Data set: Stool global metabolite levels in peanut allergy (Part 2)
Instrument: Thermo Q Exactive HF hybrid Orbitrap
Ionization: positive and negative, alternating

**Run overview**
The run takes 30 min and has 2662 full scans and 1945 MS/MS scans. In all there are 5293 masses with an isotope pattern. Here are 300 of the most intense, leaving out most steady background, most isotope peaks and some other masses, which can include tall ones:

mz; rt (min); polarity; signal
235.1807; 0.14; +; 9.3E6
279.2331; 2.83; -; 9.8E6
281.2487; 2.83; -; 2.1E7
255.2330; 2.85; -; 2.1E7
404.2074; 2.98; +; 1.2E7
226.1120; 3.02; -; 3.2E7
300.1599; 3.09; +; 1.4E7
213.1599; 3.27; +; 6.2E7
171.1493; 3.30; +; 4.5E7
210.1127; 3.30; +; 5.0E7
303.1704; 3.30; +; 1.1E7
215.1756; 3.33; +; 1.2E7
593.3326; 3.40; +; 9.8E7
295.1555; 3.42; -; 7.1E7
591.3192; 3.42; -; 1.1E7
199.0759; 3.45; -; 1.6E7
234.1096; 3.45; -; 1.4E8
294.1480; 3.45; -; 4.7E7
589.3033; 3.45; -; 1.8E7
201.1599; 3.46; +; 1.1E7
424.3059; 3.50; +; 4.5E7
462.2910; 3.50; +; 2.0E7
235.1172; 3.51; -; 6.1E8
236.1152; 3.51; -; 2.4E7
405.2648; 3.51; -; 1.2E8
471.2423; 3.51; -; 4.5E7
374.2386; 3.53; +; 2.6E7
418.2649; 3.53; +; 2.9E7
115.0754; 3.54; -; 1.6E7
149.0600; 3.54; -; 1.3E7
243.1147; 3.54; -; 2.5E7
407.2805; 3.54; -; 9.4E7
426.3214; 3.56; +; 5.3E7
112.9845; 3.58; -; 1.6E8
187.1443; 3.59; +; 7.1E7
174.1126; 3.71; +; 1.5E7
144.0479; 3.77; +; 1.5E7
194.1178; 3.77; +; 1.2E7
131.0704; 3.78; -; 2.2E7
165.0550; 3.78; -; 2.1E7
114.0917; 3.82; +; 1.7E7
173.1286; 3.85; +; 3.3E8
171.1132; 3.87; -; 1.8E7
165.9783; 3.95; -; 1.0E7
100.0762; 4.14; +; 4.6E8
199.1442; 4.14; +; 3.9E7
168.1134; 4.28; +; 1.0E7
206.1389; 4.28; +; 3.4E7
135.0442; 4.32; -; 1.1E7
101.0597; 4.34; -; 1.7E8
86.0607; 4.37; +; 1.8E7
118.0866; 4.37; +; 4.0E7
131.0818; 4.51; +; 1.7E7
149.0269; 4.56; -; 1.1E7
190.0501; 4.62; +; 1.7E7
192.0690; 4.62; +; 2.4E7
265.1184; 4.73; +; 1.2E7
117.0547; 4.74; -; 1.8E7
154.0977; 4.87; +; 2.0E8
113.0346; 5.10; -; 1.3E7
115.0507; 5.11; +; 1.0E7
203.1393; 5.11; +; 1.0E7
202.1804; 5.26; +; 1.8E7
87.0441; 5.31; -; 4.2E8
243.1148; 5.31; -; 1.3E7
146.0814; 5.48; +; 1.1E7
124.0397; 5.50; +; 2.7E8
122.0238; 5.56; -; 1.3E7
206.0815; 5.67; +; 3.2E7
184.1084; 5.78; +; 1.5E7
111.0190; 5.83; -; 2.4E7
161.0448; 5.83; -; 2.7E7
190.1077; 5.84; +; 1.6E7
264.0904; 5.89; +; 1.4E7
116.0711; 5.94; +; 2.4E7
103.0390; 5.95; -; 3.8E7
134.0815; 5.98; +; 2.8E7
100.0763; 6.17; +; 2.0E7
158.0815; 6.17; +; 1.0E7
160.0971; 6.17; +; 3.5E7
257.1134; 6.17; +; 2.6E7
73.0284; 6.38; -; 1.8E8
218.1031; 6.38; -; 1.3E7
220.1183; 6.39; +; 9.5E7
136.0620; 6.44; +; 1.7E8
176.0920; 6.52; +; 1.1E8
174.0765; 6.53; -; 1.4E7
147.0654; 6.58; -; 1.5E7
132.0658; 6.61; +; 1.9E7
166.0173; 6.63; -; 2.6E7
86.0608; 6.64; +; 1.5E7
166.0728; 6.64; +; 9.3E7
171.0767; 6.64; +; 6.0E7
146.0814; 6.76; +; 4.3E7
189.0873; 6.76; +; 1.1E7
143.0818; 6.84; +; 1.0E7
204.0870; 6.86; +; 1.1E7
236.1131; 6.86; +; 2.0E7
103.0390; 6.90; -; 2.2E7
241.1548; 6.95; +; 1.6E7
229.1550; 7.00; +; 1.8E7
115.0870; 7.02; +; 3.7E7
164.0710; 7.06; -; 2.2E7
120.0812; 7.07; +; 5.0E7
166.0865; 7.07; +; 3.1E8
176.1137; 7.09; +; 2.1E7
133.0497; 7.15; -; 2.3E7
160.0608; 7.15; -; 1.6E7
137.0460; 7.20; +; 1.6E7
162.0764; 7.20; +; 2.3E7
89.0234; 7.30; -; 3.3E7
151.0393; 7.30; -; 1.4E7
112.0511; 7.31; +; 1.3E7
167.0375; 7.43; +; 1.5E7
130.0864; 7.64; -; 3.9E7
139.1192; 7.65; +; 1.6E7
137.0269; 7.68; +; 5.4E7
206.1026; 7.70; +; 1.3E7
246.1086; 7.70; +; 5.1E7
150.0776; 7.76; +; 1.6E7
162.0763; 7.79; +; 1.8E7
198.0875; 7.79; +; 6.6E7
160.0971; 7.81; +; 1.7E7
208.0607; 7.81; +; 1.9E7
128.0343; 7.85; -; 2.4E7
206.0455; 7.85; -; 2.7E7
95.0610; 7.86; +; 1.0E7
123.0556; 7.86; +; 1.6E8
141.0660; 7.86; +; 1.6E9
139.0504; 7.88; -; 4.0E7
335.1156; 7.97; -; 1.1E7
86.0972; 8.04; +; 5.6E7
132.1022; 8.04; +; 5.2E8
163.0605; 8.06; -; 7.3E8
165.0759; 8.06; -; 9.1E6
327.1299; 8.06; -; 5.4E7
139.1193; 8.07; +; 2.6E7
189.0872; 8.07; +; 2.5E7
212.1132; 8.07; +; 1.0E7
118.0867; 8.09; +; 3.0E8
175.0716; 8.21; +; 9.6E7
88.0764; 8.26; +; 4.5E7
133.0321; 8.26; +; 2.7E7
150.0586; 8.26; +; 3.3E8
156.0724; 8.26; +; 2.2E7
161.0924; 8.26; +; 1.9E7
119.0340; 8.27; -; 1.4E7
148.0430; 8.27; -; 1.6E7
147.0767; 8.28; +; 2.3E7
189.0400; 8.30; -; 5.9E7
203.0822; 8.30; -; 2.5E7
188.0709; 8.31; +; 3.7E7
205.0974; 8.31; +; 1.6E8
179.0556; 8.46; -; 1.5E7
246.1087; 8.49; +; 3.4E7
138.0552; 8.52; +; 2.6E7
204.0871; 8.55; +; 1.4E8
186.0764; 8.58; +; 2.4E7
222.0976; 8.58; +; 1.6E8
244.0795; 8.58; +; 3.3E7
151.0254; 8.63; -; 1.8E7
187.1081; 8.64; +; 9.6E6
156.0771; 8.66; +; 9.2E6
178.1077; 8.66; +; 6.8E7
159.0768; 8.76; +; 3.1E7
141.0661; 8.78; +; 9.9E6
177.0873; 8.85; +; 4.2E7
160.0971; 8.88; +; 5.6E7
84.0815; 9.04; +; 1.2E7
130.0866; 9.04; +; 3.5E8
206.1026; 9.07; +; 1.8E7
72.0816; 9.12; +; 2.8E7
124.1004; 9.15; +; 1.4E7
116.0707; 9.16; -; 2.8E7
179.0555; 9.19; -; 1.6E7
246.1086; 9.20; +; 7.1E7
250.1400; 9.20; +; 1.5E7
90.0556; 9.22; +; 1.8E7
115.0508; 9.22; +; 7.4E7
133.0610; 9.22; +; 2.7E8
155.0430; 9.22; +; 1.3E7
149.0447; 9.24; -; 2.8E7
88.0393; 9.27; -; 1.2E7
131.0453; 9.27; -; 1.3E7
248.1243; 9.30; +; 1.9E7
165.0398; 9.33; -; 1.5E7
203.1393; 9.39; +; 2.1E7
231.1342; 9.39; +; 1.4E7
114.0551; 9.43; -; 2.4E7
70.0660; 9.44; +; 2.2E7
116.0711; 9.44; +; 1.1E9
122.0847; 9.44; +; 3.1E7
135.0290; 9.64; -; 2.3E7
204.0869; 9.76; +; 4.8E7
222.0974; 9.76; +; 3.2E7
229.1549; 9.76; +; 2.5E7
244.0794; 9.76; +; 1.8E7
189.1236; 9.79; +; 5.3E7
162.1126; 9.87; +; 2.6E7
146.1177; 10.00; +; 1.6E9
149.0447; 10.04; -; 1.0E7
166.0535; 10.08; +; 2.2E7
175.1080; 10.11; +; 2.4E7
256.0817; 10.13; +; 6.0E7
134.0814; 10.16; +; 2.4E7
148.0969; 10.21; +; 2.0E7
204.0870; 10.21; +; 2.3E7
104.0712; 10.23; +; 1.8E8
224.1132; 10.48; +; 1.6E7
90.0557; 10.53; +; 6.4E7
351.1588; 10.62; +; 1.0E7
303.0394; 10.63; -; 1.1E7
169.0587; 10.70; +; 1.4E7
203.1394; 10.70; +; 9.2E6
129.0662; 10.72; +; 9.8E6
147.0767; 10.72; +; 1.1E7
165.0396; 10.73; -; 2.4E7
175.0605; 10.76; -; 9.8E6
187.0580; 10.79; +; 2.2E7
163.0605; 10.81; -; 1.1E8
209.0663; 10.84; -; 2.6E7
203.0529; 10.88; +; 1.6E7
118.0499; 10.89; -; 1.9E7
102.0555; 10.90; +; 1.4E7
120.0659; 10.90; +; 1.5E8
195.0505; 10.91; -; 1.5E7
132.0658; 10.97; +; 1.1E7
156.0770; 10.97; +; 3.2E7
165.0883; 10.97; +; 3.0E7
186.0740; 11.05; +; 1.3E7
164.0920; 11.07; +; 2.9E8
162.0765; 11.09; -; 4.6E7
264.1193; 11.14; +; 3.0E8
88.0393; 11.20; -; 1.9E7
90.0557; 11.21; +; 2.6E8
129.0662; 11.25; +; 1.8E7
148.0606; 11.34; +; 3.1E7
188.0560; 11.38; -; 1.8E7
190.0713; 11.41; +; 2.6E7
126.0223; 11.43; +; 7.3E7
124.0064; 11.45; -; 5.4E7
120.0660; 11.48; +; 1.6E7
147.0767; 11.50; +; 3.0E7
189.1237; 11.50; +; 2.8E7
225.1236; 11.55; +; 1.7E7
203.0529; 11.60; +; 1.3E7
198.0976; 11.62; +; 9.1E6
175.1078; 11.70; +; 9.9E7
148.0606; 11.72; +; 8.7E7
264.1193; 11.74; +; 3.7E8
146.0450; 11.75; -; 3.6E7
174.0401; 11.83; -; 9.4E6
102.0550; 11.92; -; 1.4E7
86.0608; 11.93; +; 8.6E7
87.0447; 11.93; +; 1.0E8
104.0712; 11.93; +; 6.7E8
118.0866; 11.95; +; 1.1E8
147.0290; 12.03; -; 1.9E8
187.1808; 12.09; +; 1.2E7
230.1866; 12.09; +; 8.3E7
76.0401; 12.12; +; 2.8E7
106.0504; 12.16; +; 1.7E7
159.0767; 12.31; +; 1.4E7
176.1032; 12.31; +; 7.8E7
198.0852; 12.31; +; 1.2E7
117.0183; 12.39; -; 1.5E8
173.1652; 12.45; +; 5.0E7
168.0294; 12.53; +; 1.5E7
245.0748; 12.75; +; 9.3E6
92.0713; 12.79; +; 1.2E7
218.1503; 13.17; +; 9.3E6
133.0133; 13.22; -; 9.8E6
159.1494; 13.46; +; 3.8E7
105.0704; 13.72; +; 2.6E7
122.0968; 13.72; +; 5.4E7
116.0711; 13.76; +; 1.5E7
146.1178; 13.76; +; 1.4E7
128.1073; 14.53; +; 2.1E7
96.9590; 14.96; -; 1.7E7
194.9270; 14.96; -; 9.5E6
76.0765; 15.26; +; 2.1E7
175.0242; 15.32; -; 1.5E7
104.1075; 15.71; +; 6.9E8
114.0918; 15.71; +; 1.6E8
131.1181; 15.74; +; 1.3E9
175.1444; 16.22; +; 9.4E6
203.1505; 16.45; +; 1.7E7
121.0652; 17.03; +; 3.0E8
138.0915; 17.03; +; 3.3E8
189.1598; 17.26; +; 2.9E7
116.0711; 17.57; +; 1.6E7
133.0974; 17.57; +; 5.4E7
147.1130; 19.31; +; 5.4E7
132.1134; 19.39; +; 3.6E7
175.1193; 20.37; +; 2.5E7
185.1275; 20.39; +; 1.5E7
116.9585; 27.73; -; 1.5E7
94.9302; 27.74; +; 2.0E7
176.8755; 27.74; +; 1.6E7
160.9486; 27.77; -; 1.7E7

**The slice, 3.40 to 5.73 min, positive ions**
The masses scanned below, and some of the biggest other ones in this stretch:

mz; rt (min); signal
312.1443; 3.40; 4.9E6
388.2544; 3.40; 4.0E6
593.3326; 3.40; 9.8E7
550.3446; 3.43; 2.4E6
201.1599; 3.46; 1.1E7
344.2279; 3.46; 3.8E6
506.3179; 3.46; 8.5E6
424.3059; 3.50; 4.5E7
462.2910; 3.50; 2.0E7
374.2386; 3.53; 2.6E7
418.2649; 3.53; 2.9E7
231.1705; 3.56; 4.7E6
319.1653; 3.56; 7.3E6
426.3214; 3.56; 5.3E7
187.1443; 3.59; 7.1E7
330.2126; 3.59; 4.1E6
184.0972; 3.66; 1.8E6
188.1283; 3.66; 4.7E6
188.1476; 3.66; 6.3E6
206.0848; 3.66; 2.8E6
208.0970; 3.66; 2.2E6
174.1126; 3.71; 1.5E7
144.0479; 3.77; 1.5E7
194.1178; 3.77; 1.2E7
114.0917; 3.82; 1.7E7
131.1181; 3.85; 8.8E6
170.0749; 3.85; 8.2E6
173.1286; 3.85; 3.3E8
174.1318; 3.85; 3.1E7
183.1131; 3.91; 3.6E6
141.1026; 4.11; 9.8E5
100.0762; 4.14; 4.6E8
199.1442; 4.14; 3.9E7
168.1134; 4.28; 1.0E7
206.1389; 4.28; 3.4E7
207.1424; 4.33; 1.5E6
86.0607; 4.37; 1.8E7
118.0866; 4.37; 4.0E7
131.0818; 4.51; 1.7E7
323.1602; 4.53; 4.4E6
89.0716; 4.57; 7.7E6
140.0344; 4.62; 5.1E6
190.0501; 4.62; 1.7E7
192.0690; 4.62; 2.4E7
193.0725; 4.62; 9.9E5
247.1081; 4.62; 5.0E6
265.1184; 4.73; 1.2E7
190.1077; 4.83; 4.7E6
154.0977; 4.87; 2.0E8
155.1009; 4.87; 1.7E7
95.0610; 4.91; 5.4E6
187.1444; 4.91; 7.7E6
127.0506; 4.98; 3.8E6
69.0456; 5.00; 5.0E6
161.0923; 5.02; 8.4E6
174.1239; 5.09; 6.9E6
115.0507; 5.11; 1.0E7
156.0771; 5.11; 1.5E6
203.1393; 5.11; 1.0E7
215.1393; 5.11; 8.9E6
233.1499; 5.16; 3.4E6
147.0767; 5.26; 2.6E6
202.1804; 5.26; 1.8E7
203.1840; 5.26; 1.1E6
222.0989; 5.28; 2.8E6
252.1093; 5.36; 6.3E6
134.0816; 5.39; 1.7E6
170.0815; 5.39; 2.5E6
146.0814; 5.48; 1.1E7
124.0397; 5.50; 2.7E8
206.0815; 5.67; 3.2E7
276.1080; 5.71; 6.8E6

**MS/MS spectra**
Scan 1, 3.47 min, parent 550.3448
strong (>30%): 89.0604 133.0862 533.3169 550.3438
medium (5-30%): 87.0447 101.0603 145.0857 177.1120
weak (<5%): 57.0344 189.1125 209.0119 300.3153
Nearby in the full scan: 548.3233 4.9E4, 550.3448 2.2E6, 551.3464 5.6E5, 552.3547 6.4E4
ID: Best ion formula, uncertain: C23H52NO13+. Estimated probability 0.68.
Peaks: m/z 57.0344 C3H5O+; m/z 87.0447 C4H7O2+; m/z 89.0604 C4H9O2+; m/z 101.0603 C5H9O2+; m/z 133.0862 C6H13O3+; m/z 145.0857 C7H13O3+; m/z 177.1120 C8H17O4+; m/z 533.3169 C23H49O13+ loss of NH3; m/z 550.3438 precursor
Ranked candidates for C23H48O13 [M+NH4]+: OCCOCCOCCOCCOCCOCC(O)COCCOCCOCCOCCOCCO (in silico) (0.05); OCCOCCOCCOCCOCCOCCOCCOCCOCCOCCOCC(O)CO (in silico) (0.04); OCCOCCOCCOCCOCCOCCOCC(O)COCCOCCOCCOCCO (in silico) (0.03); none of these (0.88)

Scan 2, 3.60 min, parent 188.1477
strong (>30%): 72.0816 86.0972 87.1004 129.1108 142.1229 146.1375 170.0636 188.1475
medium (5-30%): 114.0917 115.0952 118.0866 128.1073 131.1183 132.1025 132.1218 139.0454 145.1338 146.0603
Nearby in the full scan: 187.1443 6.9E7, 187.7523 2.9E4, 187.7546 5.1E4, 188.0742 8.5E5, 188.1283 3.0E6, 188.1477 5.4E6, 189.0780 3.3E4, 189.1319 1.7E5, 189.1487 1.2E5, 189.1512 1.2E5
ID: The ion is C9H19N2O2+. What was isolated is the M+1 isotope of that ion.

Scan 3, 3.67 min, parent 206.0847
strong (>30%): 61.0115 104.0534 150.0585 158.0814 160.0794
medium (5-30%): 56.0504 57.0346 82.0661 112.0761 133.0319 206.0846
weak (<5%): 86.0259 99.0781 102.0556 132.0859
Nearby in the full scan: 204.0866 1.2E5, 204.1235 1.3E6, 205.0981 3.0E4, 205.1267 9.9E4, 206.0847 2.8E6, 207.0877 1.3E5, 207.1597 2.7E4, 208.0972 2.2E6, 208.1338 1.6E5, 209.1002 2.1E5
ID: C8H15NO3S, [M+H]+, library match (level 2). SMILES O=C(CC)NC(CCSC)C(=O)O.
Peaks: m/z 56.0504 C3H6N+; m/z 57.0346 C3H5O+; m/z 61.0115 C2H5S+; m/z 82.0661 C5H8N+; m/z 102.0556 C4H8NO2+; m/z 104.0534 C4H10NS+; m/z 112.0761 C6H10NO+ loss of C2H6O2S; m/z 133.0319 C5H9O2S+ (piece *C(CCSC)C(=O)O); m/z 150.0585 C5H12NO2S+ (piece *NC(CCSC)C(=O)O); m/z 158.0814 C7H12NO3+ loss of CH4S; m/z 160.0794 C7H14NOS+ loss of CH2O2; m/z 206.0846 precursor

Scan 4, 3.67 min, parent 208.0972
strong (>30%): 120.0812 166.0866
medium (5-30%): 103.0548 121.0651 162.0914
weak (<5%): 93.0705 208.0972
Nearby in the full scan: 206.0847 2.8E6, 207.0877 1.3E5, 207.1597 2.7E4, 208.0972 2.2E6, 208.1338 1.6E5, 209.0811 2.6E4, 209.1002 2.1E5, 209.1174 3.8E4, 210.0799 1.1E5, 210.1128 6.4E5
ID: Putatively N-acetylphenylalanine (C11H13NO3, [M+H]+): CC(=O)NC(Cc1ccccc1)C(=O)O.
Peaks: m/z 93.0705 C7H9+ (piece *Cc1ccccc1); m/z 103.0548 C8H7+; m/z 120.0812 C8H10N+ phenylalanine immonium; m/z 162.0914 C10H12NO+ loss of CH2O2; m/z 166.0866 C9H12NO2+ loss of C2H2O; m/z 208.0972 precursor

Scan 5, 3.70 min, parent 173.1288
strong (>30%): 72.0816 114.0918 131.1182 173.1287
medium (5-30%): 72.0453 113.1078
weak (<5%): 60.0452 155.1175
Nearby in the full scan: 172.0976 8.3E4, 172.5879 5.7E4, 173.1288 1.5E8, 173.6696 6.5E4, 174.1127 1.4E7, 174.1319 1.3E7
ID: Level 2: N-(4-acetamidobutyl)acetamide | C8H16N2O2 | [M+H]+ | CC(=O)NCCCCNC(C)=O A positional isomer or stereoisomer could give the same spectrum.
Peaks: m/z 72.0453 C3H6NO+; m/z 72.0816 C4H10N+; m/z 113.1078 C6H13N2+ loss of C2H4O2; m/z 114.0918 C6H12NO+ (piece *CCCCNC(C)=O); m/z 131.1182 C6H15N2O+ loss of C2H2O; m/z 155.1175 C8H15N2O+ loss of H2O; m/z 173.1287 precursor

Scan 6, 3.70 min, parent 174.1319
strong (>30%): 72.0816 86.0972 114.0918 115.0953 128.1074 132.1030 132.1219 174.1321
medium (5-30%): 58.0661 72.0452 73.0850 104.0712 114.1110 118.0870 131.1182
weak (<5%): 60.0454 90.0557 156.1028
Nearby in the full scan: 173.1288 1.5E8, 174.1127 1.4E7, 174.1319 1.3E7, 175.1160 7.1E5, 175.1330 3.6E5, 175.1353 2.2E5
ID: The ion is C8H17N2O2+. What was isolated is the M+1 isotope of that ion. Estimated probability 0.98. The spectrum may be mixed.

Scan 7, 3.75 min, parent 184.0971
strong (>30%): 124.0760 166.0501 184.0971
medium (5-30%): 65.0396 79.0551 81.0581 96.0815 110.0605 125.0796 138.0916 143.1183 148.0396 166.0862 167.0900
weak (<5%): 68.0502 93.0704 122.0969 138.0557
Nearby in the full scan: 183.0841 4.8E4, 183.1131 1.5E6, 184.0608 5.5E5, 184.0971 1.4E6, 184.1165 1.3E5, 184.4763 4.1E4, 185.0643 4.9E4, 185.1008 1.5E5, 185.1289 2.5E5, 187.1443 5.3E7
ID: The ion is C9H14NO3+. Estimated probability 0.98.
Peaks: m/z 65.0396 C5H5+; m/z 79.0551 C6H7+; m/z 96.0815 C6H10N+ loss of C3H4O3; m/z 110.0605 C6H8NO+ loss of C3H6O2; m/z 124.0760 C7H10NO+ loss of C2H4O2; m/z 138.0916 C8H12NO+ loss of CH2O2; m/z 166.0862 C9H12NO2+ loss of H2O; m/z 184.0971 precursor

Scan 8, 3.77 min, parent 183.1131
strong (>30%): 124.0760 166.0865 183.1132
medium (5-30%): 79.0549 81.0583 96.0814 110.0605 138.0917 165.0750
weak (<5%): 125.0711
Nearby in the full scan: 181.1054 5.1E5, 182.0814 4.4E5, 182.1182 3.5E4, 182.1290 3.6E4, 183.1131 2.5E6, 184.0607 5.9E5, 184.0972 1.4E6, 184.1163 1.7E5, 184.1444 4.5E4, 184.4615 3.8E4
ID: The ion is C9H15N2O2+. Estimated probability 1.00.
Peaks: m/z 79.0549 C6H7+; m/z 96.0814 C6H10N+ loss of C3H5NO2; m/z 110.0605 C6H8NO+ loss of C3H7NO; m/z 124.0760 C7H10NO+ loss of C2H5NO; m/z 138.0917 C8H12NO+ loss of CH3NO; m/z 166.0865 C9H12NO2+ loss of NH3; m/z 183.1132 precursor

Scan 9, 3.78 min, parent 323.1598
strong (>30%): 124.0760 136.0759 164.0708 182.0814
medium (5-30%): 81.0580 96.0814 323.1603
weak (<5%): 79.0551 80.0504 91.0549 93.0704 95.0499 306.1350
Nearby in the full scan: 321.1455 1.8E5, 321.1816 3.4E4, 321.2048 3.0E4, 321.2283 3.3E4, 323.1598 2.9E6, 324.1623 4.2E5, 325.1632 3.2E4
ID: Best ion formula, uncertain: C16H23N2O5+. Estimated probability 0.51.
Peaks: m/z 96.0814 C6H10N+; m/z 124.0760 C7H10NO+; m/z 136.0759 C8H10NO+; m/z 164.0708 C9H10NO2+; m/z 182.0814 C9H12NO3+; m/z 323.1603 precursor

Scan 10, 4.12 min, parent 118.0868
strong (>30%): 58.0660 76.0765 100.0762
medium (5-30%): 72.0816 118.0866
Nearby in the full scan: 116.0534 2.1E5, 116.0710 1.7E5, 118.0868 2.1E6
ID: The ion is C5H12NO2+. Estimated probability 1.00. Likely class: Carboxylic acids and derivatives.
Peaks: m/z 58.0660 C3H8N+ loss of C2H4O2; m/z 72.0816 C4H10N+ loss of CH2O2; m/z 76.0765 C3H10NO+ loss of C2H2O; m/z 100.0762 C5H10NO+ loss of H2O; m/z 118.0866 precursor

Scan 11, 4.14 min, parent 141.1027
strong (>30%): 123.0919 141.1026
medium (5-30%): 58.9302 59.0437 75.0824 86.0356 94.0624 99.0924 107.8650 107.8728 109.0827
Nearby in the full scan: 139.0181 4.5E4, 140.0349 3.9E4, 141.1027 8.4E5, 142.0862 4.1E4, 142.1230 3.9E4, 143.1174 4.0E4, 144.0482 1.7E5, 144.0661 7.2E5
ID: The ion is C7H13N2O+. Estimated probability 0.92.
Peaks: m/z 99.0924 C5H11N2+ loss of C2H2O; m/z 123.0919 C7H11N2+ loss of H2O; m/z 141.1026 precursor
Ranked candidates for C7H12N2O [M+H]+: (5-propyl-1H-imidazol-2-yl)methanol, CCCc1cnc(CO)[nH]1 (0.11); 5-(aminomethylidene)-3-methyl-3,4-dihydro-2H-pyridin-4-ol, CC1CN=CC(=CN)C1O (0.09); (4-ethyl-5-methyl-1H-imidazol-2-yl)methanol, CCc1nc(CO)[nH]c1C (0.07); 1-(2-ethyl-1H-imidazol-5-yl)ethanol, CCc1ncc(C(C)O)[nH]1 (0.03); none of these (0.70)

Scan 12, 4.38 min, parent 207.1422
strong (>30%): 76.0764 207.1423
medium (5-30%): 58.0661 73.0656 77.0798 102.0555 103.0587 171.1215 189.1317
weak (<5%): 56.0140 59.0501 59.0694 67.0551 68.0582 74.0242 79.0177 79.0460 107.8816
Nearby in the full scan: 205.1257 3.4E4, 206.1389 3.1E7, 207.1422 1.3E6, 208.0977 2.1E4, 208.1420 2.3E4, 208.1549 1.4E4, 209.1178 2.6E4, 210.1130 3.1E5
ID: Mass differences fit H2O to 189.1317, 2 H2O to 171.1215. Fragments with one fitting formula: 73.0656 C4H9O+, 59.0501 C3H7O+. No formula scored well. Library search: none.

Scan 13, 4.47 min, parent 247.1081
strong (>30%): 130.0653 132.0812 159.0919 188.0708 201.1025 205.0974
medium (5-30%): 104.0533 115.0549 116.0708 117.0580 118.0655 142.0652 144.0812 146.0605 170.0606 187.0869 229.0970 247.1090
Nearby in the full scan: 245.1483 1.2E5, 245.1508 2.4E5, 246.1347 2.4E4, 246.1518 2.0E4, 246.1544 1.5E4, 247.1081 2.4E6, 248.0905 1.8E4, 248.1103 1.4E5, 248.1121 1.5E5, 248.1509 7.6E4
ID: Putatively N-Acetyltryptophan (C13H14N2O3, [M+H]+): CC(=O)NC(Cc1c[nH]c2ccccc12)C(=O)O.
Peaks: m/z 115.0549 C9H7+; m/z 118.0655 C8H8N+ (piece *c1c[nH]c2ccccc12); m/z 130.0653 C9H8N+ indolylmethyl (quinolinium); m/z 132.0812 C9H10N+ (piece *Cc1c[nH]c2ccccc12); m/z 142.0652 C10H8N+; m/z 144.0812 C10H10N+; m/z 146.0605 C9H8NO+; m/z 159.0919 C10H11N2+ tryptophan immonium; m/z 170.0606 C11H8NO+ loss of C2H7NO2; m/z 187.0869 C11H11N2O+ loss of C2H4O2; m/z 188.0708 C11H10NO2+ (piece *C(Cc1c[nH]c2ccccc12)C(=O)O); m/z 201.1025 C12H13N2O+ loss of CH2O2; m/z 205.0974 C11H13N2O2+ loss of C2H2O; m/z 229.0970 C13H13N2O2+ loss of H2O; m/z 247.1090 precursor

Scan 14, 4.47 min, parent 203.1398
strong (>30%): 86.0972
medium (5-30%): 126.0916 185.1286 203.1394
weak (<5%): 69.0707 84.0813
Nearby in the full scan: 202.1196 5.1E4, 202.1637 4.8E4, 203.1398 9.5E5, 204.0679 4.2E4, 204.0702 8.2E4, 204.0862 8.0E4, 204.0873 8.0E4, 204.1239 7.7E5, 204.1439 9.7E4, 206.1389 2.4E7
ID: Likely formula C9H18N2O3 ([M+H]+, ion C9H19N2O3+). Estimated probability 0.97. Likely class: Carboxylic acids and derivatives.
Peaks: m/z 69.0707 C5H9+; m/z 86.0972 C5H12N+; m/z 126.0916 C7H12NO+ loss of C2H7NO2; m/z 185.1286 C9H17N2O2+ loss of H2O; m/z 203.1394 precursor
Ranked candidates for C9H18N2O3 [M+H]+: Ala-Ile, CCC(C)C(NC(=O)C(C)N)C(=O)O (0.23); Ala-Leu, CC(C)CC(NC(=O)C(C)N)C(=O)O (0.04); none of these (0.73)

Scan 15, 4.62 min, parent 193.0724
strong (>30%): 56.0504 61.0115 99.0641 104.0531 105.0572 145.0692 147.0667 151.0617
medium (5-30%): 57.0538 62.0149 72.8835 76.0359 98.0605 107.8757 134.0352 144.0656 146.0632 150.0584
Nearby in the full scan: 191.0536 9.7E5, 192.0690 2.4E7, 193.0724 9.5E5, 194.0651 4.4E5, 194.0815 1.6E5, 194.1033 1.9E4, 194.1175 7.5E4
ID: The ion is C7H14NO3S+. What was isolated is the M+1 isotope of that ion.

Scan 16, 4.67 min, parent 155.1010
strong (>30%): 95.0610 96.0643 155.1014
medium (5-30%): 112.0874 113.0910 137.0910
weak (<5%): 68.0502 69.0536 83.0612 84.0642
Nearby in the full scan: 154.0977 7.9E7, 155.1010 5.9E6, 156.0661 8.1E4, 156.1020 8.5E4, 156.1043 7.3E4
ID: The ion is C7H12N3O+. What was isolated is the M+1 isotope of that ion.

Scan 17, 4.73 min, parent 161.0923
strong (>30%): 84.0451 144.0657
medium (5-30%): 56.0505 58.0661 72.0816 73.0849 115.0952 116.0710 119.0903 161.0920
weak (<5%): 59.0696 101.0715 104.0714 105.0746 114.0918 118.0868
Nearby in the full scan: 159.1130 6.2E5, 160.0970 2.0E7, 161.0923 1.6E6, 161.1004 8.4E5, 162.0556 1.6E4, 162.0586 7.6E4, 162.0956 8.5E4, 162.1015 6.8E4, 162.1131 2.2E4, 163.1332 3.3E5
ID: Tentatively Methyl 2,5-diamino-5-oxopentanoate, COC(=O)C(N)CCC(N)=O (C6H12N2O3, [M+H]+). Estimated probability 0.60.
Peaks: m/z 56.0505 C3H6N+; m/z 58.0661 C3H8N+; m/z 72.0816 C4H10N+ loss of C2H3NO3; m/z 84.0451 C4H6NO+ loss of C2H7NO2; m/z 104.0714 C4H10NO2+ loss of C2H3NO; m/z 116.0710 C5H10NO2+ loss of CH3NO; m/z 144.0657 C6H10NO3+ loss of NH3; m/z 161.0920 precursor
Ranked candidates for C6H12N2O3 [M+H]+: Methyl 2,5-diamino-5-oxopentanoate, COC(=O)C(N)CCC(N)=O (0.60); none of these (0.40)

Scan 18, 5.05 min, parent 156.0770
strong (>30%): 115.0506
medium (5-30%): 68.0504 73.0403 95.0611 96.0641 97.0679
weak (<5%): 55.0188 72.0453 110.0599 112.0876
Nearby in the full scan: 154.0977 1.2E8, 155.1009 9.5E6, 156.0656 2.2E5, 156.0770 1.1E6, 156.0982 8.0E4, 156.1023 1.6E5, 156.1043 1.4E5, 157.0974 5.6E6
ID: The ion is C6H10N3O2+. Estimated probability 0.98.
Peaks: m/z 55.0188 C3H3O+; m/z 68.0504 C4H6N+ loss of C2H4N2O2; m/z 73.0403 C2H5N2O+ loss of C4H5NO; m/z 95.0611 C5H7N2+ loss of CH3NO2; m/z 115.0506 C4H7N2O2+ loss of C2H3N

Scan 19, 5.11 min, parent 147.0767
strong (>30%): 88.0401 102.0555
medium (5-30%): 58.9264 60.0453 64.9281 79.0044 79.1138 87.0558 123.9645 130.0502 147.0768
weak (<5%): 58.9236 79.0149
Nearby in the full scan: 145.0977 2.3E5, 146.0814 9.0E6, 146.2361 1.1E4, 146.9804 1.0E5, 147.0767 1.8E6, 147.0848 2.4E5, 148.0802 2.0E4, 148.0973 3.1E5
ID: [M+H]+ of Asparagine methyl ester (C5H10N2O3); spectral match. COC(=O)C(N)CC(N)=O.
Peaks: m/z 60.0453 C2H6NO+ loss of C3H5NO2; m/z 87.0558 C3H7N2O+ loss of C2H4O2; m/z 88.0401 C3H6NO2+ loss of C2H5NO; m/z 102.0555 C4H8NO2+ loss of CH3NO; m/z 130.0502 C5H8NO3+ loss of NH3; m/z 147.0768 precursor

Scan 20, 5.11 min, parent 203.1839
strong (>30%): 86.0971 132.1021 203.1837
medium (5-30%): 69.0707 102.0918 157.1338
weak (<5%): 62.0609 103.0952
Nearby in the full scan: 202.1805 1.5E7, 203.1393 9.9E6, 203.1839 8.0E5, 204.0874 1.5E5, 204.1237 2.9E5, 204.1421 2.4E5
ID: Tentatively 4-Hydroxy-1-(2-hydroxyethyl)-2,2,6,6-tetramethylpiperidine, CC1(C)CC(O)CC(C)(C)N1CCO (C11H23NO2, [M+H]+). What was isolated is the M+1 isotope of that ion. Estimated probability 0.57. The spectrum may be mixed.

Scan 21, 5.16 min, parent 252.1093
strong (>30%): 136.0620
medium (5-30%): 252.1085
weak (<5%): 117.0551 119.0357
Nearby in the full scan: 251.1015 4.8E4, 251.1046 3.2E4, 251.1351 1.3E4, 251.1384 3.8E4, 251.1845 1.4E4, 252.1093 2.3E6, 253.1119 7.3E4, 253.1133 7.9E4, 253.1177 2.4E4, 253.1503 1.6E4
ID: Tentatively Deoxyadenosine, Nc1ncnc2c1ncn2C1CC(O)C(CO)O1 (C10H13N5O3, [M+H]+). Estimated probability 0.56.
Peaks: m/z 117.0551 C5H9O3+; m/z 136.0620 C5H6N5+; m/z 252.1085 precursor
Ranked candidates for C10H13N5O3 [M+H]+: Deoxyadenosine, Nc1ncnc2c1ncn2C1CC(O)C(CO)O1 (0.56); 5'-deoxyadenosine, CC1OC(n2cnc3c(N)ncnc32)C(O)C1O (0.05); none of these (0.39)

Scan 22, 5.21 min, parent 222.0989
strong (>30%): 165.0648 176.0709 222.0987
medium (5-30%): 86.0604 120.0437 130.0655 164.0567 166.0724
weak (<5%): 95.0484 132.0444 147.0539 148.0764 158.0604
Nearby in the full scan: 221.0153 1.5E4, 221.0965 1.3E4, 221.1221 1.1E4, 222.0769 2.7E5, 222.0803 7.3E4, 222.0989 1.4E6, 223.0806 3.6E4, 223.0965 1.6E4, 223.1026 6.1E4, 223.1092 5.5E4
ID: Best ion formula, uncertain: C9H12N5O2+. Estimated probability 0.73.
Peaks: m/z 86.0604 C4H8NO+; m/z 164.0567 C6H6N5O+ loss of C3H6O; m/z 165.0648 C6H7N5O+•; m/z 166.0724 C6H8N5O+ loss of C3H4O; m/z 222.0987 precursor

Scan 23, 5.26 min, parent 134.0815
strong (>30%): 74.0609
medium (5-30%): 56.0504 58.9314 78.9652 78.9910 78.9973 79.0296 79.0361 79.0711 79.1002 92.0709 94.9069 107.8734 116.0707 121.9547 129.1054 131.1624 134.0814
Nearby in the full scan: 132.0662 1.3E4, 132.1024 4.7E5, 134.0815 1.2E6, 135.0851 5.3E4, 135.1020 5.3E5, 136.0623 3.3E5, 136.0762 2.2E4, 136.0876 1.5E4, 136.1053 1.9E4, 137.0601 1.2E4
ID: The ion is C5H12NO3+. Estimated probability 0.98.
Peaks: m/z 56.0504 C3H6N+ loss of C2H6O3; m/z 74.0609 C3H8NO+ loss of C2H4O2; m/z 92.0709 C3H10NO2+ loss of C2H2O; m/z 116.0707 C5H10NO2+ loss of H2O; m/z 134.0814 precursor
Ranked candidates for C5H11NO3 [M+H]+: (1-amino-1-hydroxypropan-2-yl) acetate, CC(=O)OC(C)C(N)O (0.08); methyl (2S,3S)-2-amino-3-hydroxybutanoate, COC(=O)C(N)C(C)O (0.06); none of these (0.86)

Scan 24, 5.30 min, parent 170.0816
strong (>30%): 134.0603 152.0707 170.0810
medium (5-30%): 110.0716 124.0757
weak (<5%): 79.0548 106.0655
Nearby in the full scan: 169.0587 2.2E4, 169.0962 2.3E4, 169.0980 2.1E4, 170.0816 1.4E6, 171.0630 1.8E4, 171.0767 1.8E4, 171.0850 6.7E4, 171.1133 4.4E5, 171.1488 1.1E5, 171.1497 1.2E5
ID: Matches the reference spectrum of pyridoxine. Formula C8H11NO3, ion [M+H]+, structure Cc1ncc(CO)c(CO)c1O.
Peaks: m/z 79.0548 C6H7+ loss of C2H5NO3; m/z 106.0655 C7H8N+ loss of CH2O2 + H2O; m/z 124.0757 C7H10NO+ loss of CH2O2; m/z 134.0603 C8H8NO+ loss of 2 H2O; m/z 152.0707 C8H10NO2+ loss of H2O; m/z 170.0810 precursor

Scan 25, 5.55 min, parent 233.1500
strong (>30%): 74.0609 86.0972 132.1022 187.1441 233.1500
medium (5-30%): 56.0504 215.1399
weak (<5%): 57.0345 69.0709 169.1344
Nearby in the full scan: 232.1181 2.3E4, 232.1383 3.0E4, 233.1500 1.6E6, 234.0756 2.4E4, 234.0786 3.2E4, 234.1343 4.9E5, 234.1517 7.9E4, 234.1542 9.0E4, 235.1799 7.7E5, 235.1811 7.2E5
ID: Likely formula C10H20N2O4 ([M+H]+, ion C10H21N2O4+). Estimated probability 0.98. Likely class: Carboxylic acids and derivatives.
Peaks: m/z 56.0504 C3H6N+; m/z 74.0609 C3H8NO+; m/z 86.0972 C5H12N+; m/z 132.1022 C6H14NO2+; m/z 187.1441 C9H19N2O2+ loss of CH2O2; m/z 215.1399 C10H19N2O3+ loss of H2O; m/z 233.1500 precursor

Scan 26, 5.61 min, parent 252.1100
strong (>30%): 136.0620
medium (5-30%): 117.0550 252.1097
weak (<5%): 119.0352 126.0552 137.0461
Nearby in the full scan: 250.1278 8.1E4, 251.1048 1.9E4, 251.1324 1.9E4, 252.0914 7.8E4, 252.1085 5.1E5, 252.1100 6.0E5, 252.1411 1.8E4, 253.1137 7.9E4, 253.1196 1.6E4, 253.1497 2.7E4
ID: Tentatively Deoxyadenosine, Nc1ncnc2c1ncn2C1CC(O)C(CO)O1 (C10H13N5O3, [M+H]+). Estimated probability 0.55. The spectrum may be mixed.
Peaks: m/z 117.0550 C5H9O3+; m/z 119.0352 C5H3N4+; m/z 136.0620 C5H6N5+; m/z 252.1097 precursor
Ranked candidates for C10H13N5O3 [M+H]+: Deoxyadenosine, Nc1ncnc2c1ncn2C1CC(O)C(CO)O1 (0.55); 5'-deoxyadenosine, CC1OC(n2cnc3c(N)ncnc32)C(O)C1O (0.05); none of these (0.40)

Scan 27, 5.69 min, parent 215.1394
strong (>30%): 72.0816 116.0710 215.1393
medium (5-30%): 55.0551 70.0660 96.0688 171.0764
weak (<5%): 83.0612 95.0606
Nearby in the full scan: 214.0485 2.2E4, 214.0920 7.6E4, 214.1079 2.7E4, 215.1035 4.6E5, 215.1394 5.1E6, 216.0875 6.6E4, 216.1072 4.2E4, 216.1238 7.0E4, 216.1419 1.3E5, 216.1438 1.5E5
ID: Level 2: Valylproline | C10H18N2O3 | [M+H]+ | CC(C)C(N)C(=O)N1CCCC1C(=O)O.
Peaks: m/z 55.0551 C4H7+; m/z 70.0660 C4H8N+ pyrrolinium (proline/pyrrolidine immonium); m/z 72.0816 C4H10N+ valine immonium; m/z 116.0710 C5H10NO2+ (piece *N1CCCC1C(=O)O); m/z 215.1393 precursor

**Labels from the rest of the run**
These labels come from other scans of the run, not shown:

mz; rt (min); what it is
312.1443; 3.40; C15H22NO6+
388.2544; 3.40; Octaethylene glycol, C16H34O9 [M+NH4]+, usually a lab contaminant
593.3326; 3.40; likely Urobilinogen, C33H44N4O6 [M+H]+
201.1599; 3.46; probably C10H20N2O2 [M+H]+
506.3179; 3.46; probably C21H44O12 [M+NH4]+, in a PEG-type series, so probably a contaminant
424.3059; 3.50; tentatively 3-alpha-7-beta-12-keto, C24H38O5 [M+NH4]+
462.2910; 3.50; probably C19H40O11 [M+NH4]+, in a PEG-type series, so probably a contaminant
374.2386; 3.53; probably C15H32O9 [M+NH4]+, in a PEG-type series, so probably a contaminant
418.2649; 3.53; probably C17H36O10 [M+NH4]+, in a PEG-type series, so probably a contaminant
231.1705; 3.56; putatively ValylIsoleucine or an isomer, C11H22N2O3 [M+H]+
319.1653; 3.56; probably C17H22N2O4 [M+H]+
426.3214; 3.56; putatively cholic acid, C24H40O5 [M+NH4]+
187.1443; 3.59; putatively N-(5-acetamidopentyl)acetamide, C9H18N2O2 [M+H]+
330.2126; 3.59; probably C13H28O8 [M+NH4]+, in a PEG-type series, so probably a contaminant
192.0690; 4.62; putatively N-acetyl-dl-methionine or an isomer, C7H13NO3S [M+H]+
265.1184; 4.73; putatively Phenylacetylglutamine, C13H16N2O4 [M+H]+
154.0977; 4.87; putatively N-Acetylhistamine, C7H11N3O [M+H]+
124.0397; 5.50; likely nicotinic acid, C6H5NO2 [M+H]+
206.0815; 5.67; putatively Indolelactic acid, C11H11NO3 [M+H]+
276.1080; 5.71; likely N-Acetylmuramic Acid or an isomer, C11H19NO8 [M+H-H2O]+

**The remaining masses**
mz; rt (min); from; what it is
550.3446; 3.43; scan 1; tentatively C23H52NO13+, in a PEG-type series, so probably a contaminant
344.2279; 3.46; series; likely an ethoxylated polymer, one of a series with steps of C2H4O
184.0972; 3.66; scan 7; C9H14NO3+
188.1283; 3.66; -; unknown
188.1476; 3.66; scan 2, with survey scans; probably an isotope peak of 187.1443
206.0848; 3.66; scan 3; putatively CCC(=O)NC(CCSC)C(=O)O, C8H15NO3S [M+H]+
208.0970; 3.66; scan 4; putatively N-acetylphenylalanine, C11H13NO3 [M+H]+
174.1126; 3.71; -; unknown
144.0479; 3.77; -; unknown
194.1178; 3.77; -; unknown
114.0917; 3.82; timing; probably an in-source fragment of the molecule that gives 173.1286 (putatively N-(4-acetamidobutyl)acetamide)
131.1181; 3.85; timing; probably an in-source fragment of the molecule that gives 173.1286 (putatively N-(4-acetamidobutyl)acetamide)
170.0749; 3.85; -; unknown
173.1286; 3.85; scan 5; putatively N-(4-acetamidobutyl)acetamide, C8H16N2O2 [M+H]+
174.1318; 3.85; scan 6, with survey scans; probably an isotope peak of 173.1286
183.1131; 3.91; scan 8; C9H15N2O2+
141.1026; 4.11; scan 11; C7H13N2O+
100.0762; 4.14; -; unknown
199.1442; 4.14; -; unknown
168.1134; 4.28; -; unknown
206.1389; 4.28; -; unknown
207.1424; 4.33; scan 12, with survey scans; probably an isotope peak of 206.1389
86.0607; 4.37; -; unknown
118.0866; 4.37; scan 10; C5H12NO2+
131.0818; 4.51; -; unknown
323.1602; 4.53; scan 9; tentatively C16H23N2O5+
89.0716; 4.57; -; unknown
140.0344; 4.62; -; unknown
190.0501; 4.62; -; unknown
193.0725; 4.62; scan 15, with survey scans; probably an isotope peak of 192.0690
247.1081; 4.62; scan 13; putatively N-Acetyltryptophan, C13H14N2O3 [M+H]+
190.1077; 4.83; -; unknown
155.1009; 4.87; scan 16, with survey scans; probably an isotope peak of 154.0977
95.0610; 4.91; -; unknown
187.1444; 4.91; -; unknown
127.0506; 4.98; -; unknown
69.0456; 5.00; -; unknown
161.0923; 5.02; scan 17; tentatively Methyl 2,5-diamino-5-oxopentanoate, C6H12N2O3 [M+H]+
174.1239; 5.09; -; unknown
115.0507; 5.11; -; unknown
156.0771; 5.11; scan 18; C6H10N3O2+
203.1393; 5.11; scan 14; probably C9H18N2O3 [M+H]+
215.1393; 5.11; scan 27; putatively Valylproline, C10H18N2O3 [M+H]+
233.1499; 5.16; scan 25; probably C10H20N2O4 [M+H]+
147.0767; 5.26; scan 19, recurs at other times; putatively Asparagine methyl ester, C5H10N2O3 [M+H]+ (perhaps background, or a peak's tail)
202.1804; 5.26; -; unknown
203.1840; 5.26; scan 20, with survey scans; probably an isotope peak of 202.1804
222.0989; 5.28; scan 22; tentatively C9H12N5O2+
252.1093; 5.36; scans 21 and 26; tentatively Deoxyadenosine, C10H13N5O3 [M+H]+
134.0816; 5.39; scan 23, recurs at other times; C5H12NO3+ (perhaps background, or a peak's tail)
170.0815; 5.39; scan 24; putatively pyridoxine, C8H11NO3 [M+H]+
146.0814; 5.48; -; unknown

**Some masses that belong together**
- At 3.85 min, 3 masses probably come from one molecule, putatively N-(4-acetamidobutyl)acetamide (C8H16N2O2): 173.1286 [M+H]+, 114.0917 fragment and 131.1181 fragment.